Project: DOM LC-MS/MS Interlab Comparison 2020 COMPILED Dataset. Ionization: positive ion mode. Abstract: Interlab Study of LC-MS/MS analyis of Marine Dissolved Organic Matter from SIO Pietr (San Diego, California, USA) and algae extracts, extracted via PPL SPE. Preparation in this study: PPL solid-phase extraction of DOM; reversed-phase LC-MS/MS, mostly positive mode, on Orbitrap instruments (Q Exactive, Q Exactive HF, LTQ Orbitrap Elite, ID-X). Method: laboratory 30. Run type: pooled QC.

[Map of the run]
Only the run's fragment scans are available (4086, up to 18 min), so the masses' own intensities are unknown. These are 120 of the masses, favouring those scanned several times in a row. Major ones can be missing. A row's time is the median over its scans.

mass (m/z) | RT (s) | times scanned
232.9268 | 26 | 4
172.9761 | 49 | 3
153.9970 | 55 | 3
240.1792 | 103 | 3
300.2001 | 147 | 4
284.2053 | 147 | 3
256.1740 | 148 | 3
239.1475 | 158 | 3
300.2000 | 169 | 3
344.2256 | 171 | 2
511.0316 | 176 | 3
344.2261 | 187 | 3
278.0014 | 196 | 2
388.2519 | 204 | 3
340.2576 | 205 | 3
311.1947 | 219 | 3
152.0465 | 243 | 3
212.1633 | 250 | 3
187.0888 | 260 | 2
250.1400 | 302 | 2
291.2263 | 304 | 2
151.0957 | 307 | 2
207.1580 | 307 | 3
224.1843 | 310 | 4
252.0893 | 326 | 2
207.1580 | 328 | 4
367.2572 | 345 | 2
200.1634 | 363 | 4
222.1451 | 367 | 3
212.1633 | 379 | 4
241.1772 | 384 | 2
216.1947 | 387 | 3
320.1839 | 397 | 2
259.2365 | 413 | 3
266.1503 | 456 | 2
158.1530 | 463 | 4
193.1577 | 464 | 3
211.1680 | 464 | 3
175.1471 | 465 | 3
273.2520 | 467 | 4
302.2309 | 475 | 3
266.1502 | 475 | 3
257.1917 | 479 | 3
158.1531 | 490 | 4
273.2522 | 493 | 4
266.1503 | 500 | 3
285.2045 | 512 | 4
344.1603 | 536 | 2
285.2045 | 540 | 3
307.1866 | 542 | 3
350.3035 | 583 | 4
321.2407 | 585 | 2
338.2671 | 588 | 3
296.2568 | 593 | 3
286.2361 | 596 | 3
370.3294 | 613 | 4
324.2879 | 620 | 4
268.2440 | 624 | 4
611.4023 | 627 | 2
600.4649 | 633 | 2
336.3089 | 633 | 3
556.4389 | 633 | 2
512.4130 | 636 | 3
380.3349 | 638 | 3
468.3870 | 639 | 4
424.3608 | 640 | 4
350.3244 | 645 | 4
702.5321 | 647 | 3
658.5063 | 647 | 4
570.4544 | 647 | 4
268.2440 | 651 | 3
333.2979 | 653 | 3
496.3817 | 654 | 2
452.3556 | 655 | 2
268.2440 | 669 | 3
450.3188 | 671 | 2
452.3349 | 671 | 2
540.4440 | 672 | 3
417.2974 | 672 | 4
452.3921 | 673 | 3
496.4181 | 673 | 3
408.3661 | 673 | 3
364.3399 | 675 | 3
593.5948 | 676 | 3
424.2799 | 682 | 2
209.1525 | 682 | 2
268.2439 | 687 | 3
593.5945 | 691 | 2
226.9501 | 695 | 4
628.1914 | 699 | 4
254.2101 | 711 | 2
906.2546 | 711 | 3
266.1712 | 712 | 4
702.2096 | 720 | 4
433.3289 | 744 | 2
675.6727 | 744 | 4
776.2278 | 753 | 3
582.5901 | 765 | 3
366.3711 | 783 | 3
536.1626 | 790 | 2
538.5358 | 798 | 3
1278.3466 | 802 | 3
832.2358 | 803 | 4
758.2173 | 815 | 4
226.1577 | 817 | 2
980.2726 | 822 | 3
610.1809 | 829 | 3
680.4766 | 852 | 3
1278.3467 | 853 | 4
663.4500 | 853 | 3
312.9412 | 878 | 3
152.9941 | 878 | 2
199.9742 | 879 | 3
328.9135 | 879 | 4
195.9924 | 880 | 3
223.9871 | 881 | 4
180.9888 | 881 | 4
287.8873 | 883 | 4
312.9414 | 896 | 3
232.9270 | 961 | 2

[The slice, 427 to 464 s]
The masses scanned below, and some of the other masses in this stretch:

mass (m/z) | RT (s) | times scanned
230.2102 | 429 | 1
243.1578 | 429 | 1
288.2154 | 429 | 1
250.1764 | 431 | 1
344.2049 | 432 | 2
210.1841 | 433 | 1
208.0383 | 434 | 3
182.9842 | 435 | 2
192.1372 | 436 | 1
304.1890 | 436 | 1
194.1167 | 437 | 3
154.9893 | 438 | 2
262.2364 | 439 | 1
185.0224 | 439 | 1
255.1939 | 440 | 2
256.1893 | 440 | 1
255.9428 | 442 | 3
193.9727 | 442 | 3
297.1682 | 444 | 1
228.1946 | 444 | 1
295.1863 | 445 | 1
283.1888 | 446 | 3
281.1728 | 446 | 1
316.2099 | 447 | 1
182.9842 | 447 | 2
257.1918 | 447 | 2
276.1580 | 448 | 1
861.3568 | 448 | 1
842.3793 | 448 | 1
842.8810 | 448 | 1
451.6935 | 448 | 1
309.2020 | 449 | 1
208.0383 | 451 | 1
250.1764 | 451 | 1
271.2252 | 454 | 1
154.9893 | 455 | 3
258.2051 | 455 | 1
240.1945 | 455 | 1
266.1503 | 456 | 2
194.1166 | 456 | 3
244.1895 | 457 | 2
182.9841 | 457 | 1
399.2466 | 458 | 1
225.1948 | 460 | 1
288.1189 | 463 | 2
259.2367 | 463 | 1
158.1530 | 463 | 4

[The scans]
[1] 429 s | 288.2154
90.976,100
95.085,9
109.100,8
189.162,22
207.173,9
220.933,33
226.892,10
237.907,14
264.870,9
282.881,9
Best ion formula, uncertain: C15H30NO4+. Much of the strong signal is not assigned to this ion.

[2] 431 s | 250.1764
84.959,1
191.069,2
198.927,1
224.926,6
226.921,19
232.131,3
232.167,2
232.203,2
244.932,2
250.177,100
Composition C13H25NNaO2+; not identified further. Another ion of the same compound would help confirm this.

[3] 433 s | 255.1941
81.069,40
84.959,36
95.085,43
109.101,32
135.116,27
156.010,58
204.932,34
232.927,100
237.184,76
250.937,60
Composition C15H27O3+; not identified further.
Fragment ions: 237.184 C15H25O2+ loss of H2O; 135.116 C10H15+; 109.101 C8H13+; 95.085 C7H11+; 81.069 C6H9+

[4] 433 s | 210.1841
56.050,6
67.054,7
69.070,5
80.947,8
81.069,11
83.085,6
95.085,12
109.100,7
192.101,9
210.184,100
Best ion formula, uncertain: C13H24NO+.
Fragment ions: 210.184 C13H24NO+ (precursor); 109.100 C8H13+; 95.085 C7H11+; 83.085 C6H11+; 81.069 C6H9+; 69.070 C5H9+; 67.054 C5H7+; 56.050 C3H6N+

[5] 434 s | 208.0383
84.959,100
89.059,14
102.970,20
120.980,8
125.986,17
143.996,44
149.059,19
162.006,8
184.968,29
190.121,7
Reads as calcium adduct ion (CaC7H10N3O2+).

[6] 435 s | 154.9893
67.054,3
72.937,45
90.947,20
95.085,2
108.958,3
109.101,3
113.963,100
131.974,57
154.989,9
Reads as inorganic or metal-containing ion.

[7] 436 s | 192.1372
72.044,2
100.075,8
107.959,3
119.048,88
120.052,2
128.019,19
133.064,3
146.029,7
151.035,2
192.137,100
Composition C12H18NO+; not identified further. Class: Benzene and substituted derivatives.
Fragment ions: 192.137 C12H18NO+ (precursor); 119.048 C8H7O+ loss of C4H11N; 100.075 C5H10NO+ loss of C7H8

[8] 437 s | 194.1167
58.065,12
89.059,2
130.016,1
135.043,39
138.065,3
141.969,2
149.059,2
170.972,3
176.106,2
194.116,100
Ion C11H16NO2+, likely [M]+ of C11H16NO2; structure open.
Fragment ions: 194.116 C11H16NO2+ (precursor); 176.106 C11H14NO+ loss of H2O; 149.059 C9H9O2+ loss of C2H7N; 135.043 C8H7O2+ loss of C3H9N; 58.065 C3H8N+
Possible structures for C11H16NO2 [M]+ (probability): (4-carboxyphenyl)methyl-trimethylazanium, C[N+](C)(C)Cc1ccc(C(=O)O)cc1 (51%); (3-carboxyphenyl)methyl-trimethylazanium, C[N+](C)(C)Cc1cccc(C(=O)O)c1 (6%); none of these (43%)

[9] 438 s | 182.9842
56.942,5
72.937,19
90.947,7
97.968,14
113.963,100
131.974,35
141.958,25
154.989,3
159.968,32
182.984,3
Reads as inorganic or metal-containing ion.

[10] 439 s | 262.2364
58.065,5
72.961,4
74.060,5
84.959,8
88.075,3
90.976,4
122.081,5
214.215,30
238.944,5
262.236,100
[M+H]+ of C14H31NO3; a weak lead is N,N-bis(2-hydroxyethyl)decan-1-amine oxide, CCCCCCCCCC[N+]([O-])(CCO)CCO or something close to it.
Fragment ions: 262.236 C14H32NO3+ (precursor); 214.215 C13H28NO+ loss of CH4O2; 122.081 C4H12NO3+; 88.075 C4H10NO+; 74.060 C3H8NO+; 58.065 C3H8N+

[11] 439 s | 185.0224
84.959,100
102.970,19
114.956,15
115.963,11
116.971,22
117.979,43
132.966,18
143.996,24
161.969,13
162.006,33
Reads as inorganic or metal-containing ion. This scan alone may not settle the call.

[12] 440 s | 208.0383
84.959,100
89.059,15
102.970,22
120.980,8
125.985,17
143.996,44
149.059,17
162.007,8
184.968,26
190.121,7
Reads as calcium adduct ion (CaC7H10N3O2+).

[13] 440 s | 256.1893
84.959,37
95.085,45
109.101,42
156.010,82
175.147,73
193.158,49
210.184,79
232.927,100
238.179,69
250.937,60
Composition C14H26NO3+; not identified further.
Fragment ions: 238.179 C14H24NO2+ loss of H2O; 210.184 C13H24NO+ loss of CH2O2; 193.158 C13H21O+ loss of CH5NO2; 175.147 C13H19+; 109.101 C8H13+; 95.085 C7H11+

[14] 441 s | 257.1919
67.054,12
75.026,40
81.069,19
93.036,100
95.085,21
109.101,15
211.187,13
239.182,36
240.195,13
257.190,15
Best ion formula, uncertain: C14H26NO3+. What was isolated is the M+1 isotope of that ion.

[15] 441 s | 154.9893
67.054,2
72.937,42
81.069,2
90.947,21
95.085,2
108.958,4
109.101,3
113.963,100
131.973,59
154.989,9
Reads as inorganic or metal-containing ion.

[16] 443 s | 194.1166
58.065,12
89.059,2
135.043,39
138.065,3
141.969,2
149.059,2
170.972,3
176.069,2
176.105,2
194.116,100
Ion C11H16NO2+, likely [M]+ of C11H16NO2; structure open.
Fragment ions: 194.116 C11H16NO2+ (precursor); 176.105 C11H14NO+ loss of H2O; 149.059 C9H9O2+ loss of C2H7N; 135.043 C8H7O2+ loss of C3H9N; 58.065 C3H8N+
Possible structures for C11H16NO2 [M]+ (probability): (4-carboxyphenyl)methyl-trimethylazanium, C[N+](C)(C)Cc1ccc(C(=O)O)cc1 (51%); (3-carboxyphenyl)methyl-trimethylazanium, C[N+](C)(C)Cc1cccc(C(=O)O)c1 (6%); none of these (43%)

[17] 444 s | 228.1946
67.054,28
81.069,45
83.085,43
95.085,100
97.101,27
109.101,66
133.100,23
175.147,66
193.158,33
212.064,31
Composition C13H26NO2+; not identified further. Class: Fatty Acyls.
Fragment ions: 193.158 C13H21O+ loss of H2O + NH3; 175.147 C13H19+ loss of 2 H2O + NH3; 133.100 C10H13+; 109.101 C8H13+; 97.101 C7H13+; 95.085 C7H11+; 83.085 C6H11+; 81.069 C6H9+; 67.054 C5H7+

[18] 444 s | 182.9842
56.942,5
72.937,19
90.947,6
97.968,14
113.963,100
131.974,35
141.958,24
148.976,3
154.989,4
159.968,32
Reads as inorganic or metal-containing ion.

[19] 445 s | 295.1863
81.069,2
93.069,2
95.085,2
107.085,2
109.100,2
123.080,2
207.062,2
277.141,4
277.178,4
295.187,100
Low-mass fragments fit 109.100 C8H13+, 95.085 C7H11+, 93.069 C7H9+, 81.069 C6H9+.

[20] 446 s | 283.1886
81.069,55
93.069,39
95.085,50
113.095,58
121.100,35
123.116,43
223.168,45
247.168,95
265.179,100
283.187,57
Composition C16H27O4+; not identified further.
Fragment ions: 283.187 C16H27O4+ (precursor); 265.179 C16H25O3+ loss of H2O; 247.168 C16H23O2+ loss of 2 H2O; 223.168 C14H23O2+ loss of C2H4O2; 123.116 C9H15+; 121.100 C9H13+; 113.095 C7H13O+; 95.085 C7H11+; 93.069 C7H9+; 81.069 C6H9+

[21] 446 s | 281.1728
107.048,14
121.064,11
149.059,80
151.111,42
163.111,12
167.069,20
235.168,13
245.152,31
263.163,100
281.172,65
Composition C16H25O4+; not identified further.
Fragment ions: 281.172 C16H25O4+ (precursor); 263.163 C16H23O3+ loss of H2O; 245.152 C16H21O2+ loss of 2 H2O; 235.168 C15H23O2+ loss of CH2O2; 167.069 C9H11O3+; 163.111 C11H15O+; 151.111 C10H15O+; 149.059 C9H9O2+; 121.064 C8H9O+; 107.048 C7H7O+

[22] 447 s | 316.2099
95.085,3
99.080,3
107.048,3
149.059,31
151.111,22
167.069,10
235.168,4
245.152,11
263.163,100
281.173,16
Ion C16H30NO5+, likely [M+NH4]+ of C16H26O5; structure open.
Fragment ions: 281.173 C16H25O4+ loss of H2O + NH3; 263.163 C16H23O3+ loss of 2 H2O + NH3; 245.152 C16H21O2+; 235.168 C15H23O2+; 167.069 C9H11O3+; 151.111 C10H15O+; 149.059 C9H9O2+
Possible structures for C16H26O5 [M+NH4]+ (probability): 13,14-dihydro-15-keto-tetranor Prostaglandin D2, CCCCCC(=O)CCC1C(=O)CC(O)C1CCC(=O)O (47%); CCCCCCC(O)C1CC(O)C2=C(O1)C(O)CCC2=O (3%); none of these (50%)

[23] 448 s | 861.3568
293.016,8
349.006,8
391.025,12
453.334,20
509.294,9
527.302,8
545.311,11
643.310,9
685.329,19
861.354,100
No annotation.

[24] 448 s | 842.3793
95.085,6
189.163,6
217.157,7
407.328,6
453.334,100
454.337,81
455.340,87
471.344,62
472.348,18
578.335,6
Low-mass fragments fit 95.085 C7H11+.

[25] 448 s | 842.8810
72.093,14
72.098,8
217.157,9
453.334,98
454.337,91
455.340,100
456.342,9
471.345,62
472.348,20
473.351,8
No annotation.

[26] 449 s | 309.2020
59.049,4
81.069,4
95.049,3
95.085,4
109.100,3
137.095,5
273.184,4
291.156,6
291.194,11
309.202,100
Best ion formula, uncertain: C16H30NaO4+. This spectrum alone may not be enough to confirm it.
Fragment ions: 309.202 C16H30NaO4+ (precursor); 137.095 C9H13O+; 109.100 C8H13+; 95.085 C7H11+; 95.049 C6H7O+; 81.069 C6H9+; 59.049 C3H7O+

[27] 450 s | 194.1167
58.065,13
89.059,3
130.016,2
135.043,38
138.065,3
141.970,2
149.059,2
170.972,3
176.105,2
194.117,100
Ion C11H16NO2+, likely [M]+ of C11H16NO2; structure open.
Fragment ions: 194.117 C11H16NO2+ (precursor); 176.105 C11H14NO+ loss of H2O; 149.059 C9H9O2+ loss of C2H7N; 135.043 C8H7O2+ loss of C3H9N; 58.065 C3H8N+
Possible structures for C11H16NO2 [M]+ (probability): (4-carboxyphenyl)methyl-trimethylazanium, C[N+](C)(C)Cc1ccc(C(=O)O)cc1 (51%); (3-carboxyphenyl)methyl-trimethylazanium, C[N+](C)(C)Cc1cccc(C(=O)O)c1 (6%); none of these (43%)

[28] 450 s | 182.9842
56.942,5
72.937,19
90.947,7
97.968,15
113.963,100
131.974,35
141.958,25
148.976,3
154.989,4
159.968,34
Reads as inorganic or metal-containing ion.

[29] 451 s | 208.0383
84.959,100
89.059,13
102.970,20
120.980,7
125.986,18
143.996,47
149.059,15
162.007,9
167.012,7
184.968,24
Reads as calcium adduct ion (CaC7H10N3O2+).

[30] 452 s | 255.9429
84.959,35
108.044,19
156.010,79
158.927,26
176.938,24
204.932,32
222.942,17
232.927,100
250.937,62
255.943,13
Reads as inorganic or metal-containing ion. This scan alone may not settle the call.

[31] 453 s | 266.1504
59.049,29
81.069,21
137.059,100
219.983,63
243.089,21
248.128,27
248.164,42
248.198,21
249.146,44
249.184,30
Composition C13H25KNO2+; not identified further. Another ion of the same compound would help confirm this.

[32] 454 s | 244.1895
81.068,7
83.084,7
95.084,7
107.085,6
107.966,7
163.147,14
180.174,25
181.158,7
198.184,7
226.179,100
Ion C13H26NO3+, likely [M+H]+ of C13H25NO3; structure open. Class: Fatty Acyls.
Fragment ions: 226.179 C13H24NO2+ loss of H2O; 198.184 C12H24NO+ loss of CH2O2; 181.158 C12H21O+ loss of CH5NO2; 180.174 C12H22N+ loss of CH2O2 + H2O; 163.147 C12H19+; 107.085 C8H11+
Possible structures for C13H25NO3 [M+H]+ (probability): 13-amino-13-oxotridecanoic acid, NC(=O)CCCCCCCCCCCC(=O)O (in silico) (21%); none of these (79%)

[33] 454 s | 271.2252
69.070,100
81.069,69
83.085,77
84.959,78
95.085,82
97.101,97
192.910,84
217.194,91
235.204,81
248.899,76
Composition C16H31O3+; not identified further.
Fragment ions: 235.204 C16H27O+ loss of 2 H2O; 217.194 C16H25+ loss of 3 H2O; 97.101 C7H13+; 95.085 C7H11+; 83.085 C6H11+; 81.069 C6H9+; 69.070 C5H9+

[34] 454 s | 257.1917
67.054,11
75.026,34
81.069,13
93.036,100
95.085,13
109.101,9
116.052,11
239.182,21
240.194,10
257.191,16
Reads as aluminium adduct ion (AlC13H28NO2+).

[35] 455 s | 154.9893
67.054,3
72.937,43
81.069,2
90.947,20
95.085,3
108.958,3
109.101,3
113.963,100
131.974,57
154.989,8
Reads as inorganic or metal-containing ion.

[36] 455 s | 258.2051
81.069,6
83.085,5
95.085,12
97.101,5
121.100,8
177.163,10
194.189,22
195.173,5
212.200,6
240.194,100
Ion C14H28NO3+, likely [M+H]+ of C14H27NO3; structure open. Class: Fatty Acyls.
Fragment ions: 240.194 C14H26NO2+ loss of H2O; 212.200 C13H26NO+ loss of CH2O2; 195.173 C13H23O+ loss of CH5NO2; 194.189 C13H24N+ loss of CH2O2 + H2O; 177.163 C13H21+; 121.100 C9H13+; 97.101 C7H13+; 95.085 C7H11+; 83.085 C6H11+; 81.069 C6H9+
Possible structures for C14H27NO3 [M+H]+ (probability): 14-amino-14-oxotetradecanoic acid, NC(=O)CCCCCCCCCCCCC(=O)O (in silico) (12%); 14-amino-7-oxotetradecanoic acid, NCCCCCCCC(=O)CCCCCC(=O)O (6%); none of these (82%)

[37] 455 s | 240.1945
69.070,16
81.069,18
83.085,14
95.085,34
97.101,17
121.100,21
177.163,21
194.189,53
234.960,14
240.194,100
Elutes with scan 36, and the two masses fit one molecule, C14H27NO3, as [M+H]+ there and [M+H-H2O]+ here. That would make the ion C14H26NO2+.
Fragment ions: 240.194 C14H26NO2+ (precursor); 194.189 C13H24N+ loss of CH2O2; 177.163 C13H21+ loss of CH5NO2; 121.100 C9H13+; 97.101 C7H13+; 95.085 C7H11+; 83.085 C6H11+; 81.069 C6H9+; 69.070 C5H9+

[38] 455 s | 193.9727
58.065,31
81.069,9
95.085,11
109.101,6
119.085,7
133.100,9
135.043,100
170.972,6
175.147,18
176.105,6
Unknown.

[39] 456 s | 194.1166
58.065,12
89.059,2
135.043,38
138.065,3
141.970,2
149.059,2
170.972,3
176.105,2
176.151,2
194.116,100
Ion C11H16NO2+, likely [M]+ of C11H16NO2; structure open.
Fragment ions: 194.116 C11H16NO2+ (precursor); 176.105 C11H14NO+ loss of H2O; 149.059 C9H9O2+ loss of C2H7N; 135.043 C8H7O2+ loss of C3H9N; 58.065 C3H8N+
Possible structures for C11H16NO2 [M]+ (probability): (4-carboxyphenyl)methyl-trimethylazanium, C[N+](C)(C)Cc1ccc(C(=O)O)cc1 (51%); (3-carboxyphenyl)methyl-trimethylazanium, C[N+](C)(C)Cc1cccc(C(=O)O)c1 (6%); none of these (43%)

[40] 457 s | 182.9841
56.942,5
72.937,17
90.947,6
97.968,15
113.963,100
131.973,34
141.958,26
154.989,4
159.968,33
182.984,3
Reads as inorganic or metal-containing ion.

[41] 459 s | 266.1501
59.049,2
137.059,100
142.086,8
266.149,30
Composition C13H25KNO2+; not identified further. Another ion of the same compound would help confirm this.

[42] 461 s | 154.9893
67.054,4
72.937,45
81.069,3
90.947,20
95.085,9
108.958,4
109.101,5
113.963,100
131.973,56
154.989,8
Reads as inorganic or metal-containing ion.

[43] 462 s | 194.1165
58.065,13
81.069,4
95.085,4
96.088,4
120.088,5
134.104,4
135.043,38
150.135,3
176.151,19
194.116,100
Ion C11H16NO2+, likely [M+H]+ of C11H15NO2; structure open.
Fragment ions: 194.116 C11H16NO2+ (precursor); 135.043 C8H7O2+ loss of C3H9N; 95.085 C7H11+ loss of C4H5NO2; 81.069 C6H9+; 58.065 C3H8N+
Possible structures for C11H15NO2 [M+H]+ (probability): 1,3-Benzodioxolylbutanamine, CCC(N)Cc1ccc2c(c1)OCO2 (15%); none of these (85%)

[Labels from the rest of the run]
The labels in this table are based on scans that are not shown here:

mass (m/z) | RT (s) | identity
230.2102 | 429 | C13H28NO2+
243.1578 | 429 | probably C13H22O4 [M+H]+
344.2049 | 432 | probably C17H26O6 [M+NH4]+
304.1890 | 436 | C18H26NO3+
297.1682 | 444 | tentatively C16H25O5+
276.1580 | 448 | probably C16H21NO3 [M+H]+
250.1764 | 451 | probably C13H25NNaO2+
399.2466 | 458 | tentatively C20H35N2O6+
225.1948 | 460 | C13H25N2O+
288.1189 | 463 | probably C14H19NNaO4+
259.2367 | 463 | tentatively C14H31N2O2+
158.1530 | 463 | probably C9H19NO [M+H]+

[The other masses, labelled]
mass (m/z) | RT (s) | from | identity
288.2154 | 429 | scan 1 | tentatively C15H30NO4+ (the spectrum may be mixed)
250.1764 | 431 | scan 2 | probably C13H25NNaO2+
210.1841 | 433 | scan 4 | tentatively C13H24NO+
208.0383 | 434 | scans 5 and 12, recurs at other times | probably a calcium adduct ion (perhaps background, or a peak's tail)
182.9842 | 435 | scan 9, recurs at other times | probably an inorganic or metal-containing ion (perhaps background, or a peak's tail)
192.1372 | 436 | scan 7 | C12H18NO+
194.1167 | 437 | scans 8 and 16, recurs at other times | probably C11H16NO2 [M]+ (perhaps background, or a peak's tail)
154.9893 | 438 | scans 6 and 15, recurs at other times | probably an inorganic or metal-containing ion (perhaps background, or a peak's tail)
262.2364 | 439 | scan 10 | tentatively N,N-bis(2-hydroxyethyl)decan-1-amine oxide or an isomer, C14H31NO3 [M+H]+, usually a lab contaminant
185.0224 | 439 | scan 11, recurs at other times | probably an inorganic or metal-containing ion (perhaps background, or a peak's tail)
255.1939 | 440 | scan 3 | C15H27O3+
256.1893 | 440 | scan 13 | C14H26NO3+
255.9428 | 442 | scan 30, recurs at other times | probably an inorganic or metal-containing ion (perhaps background, or a peak's tail)
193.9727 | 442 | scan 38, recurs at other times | unassigned (perhaps background, or a peak's tail)
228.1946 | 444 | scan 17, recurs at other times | C13H26NO2+ (perhaps background, or a peak's tail)
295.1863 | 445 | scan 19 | unassigned
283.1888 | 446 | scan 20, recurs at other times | C16H27O4+ (perhaps background, or a peak's tail)
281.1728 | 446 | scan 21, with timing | probably [M+H-H2O]+ of the molecule that gives 316.2099 (C16H26O5)
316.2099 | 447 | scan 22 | probably C16H26O5 [M+NH4]+
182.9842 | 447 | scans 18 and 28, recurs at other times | probably an inorganic or metal-containing ion (perhaps background, or a peak's tail)
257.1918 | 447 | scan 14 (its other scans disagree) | perhaps an isotope peak of C14H26NO3+
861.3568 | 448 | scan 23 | unassigned
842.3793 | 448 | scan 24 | unassigned
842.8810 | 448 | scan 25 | unassigned
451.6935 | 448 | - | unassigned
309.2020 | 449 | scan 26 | tentatively C16H30NaO4+
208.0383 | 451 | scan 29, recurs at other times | probably a calcium adduct ion (perhaps background, or a peak's tail)
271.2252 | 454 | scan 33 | C16H31O3+
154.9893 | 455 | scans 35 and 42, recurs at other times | probably an inorganic or metal-containing ion (perhaps background, or a peak's tail)
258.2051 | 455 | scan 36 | probably C14H27NO3 [M+H]+
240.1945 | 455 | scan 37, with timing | probably [M+H-H2O]+ of the molecule that gives 258.2051 (C14H27NO3)
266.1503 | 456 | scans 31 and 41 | probably C13H25KNO2+
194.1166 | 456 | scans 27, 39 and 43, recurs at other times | probably C11H16NO2 [M]+ (perhaps background, or a peak's tail)
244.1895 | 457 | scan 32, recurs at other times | probably C13H25NO3 [M+H]+ (perhaps background, or a peak's tail)
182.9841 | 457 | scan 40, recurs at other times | probably an inorganic or metal-containing ion (perhaps background, or a peak's tail)

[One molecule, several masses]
- At 447 s, 2 masses probably come from one molecule, C16H26O5: 316.2099 [M+NH4]+ and 281.1728 [M+H-H2O]+.
- At 455 s, 2 masses probably come from one molecule, C14H27NO3: 258.2051 [M+H]+ and 240.1945 [M+H-H2O]+.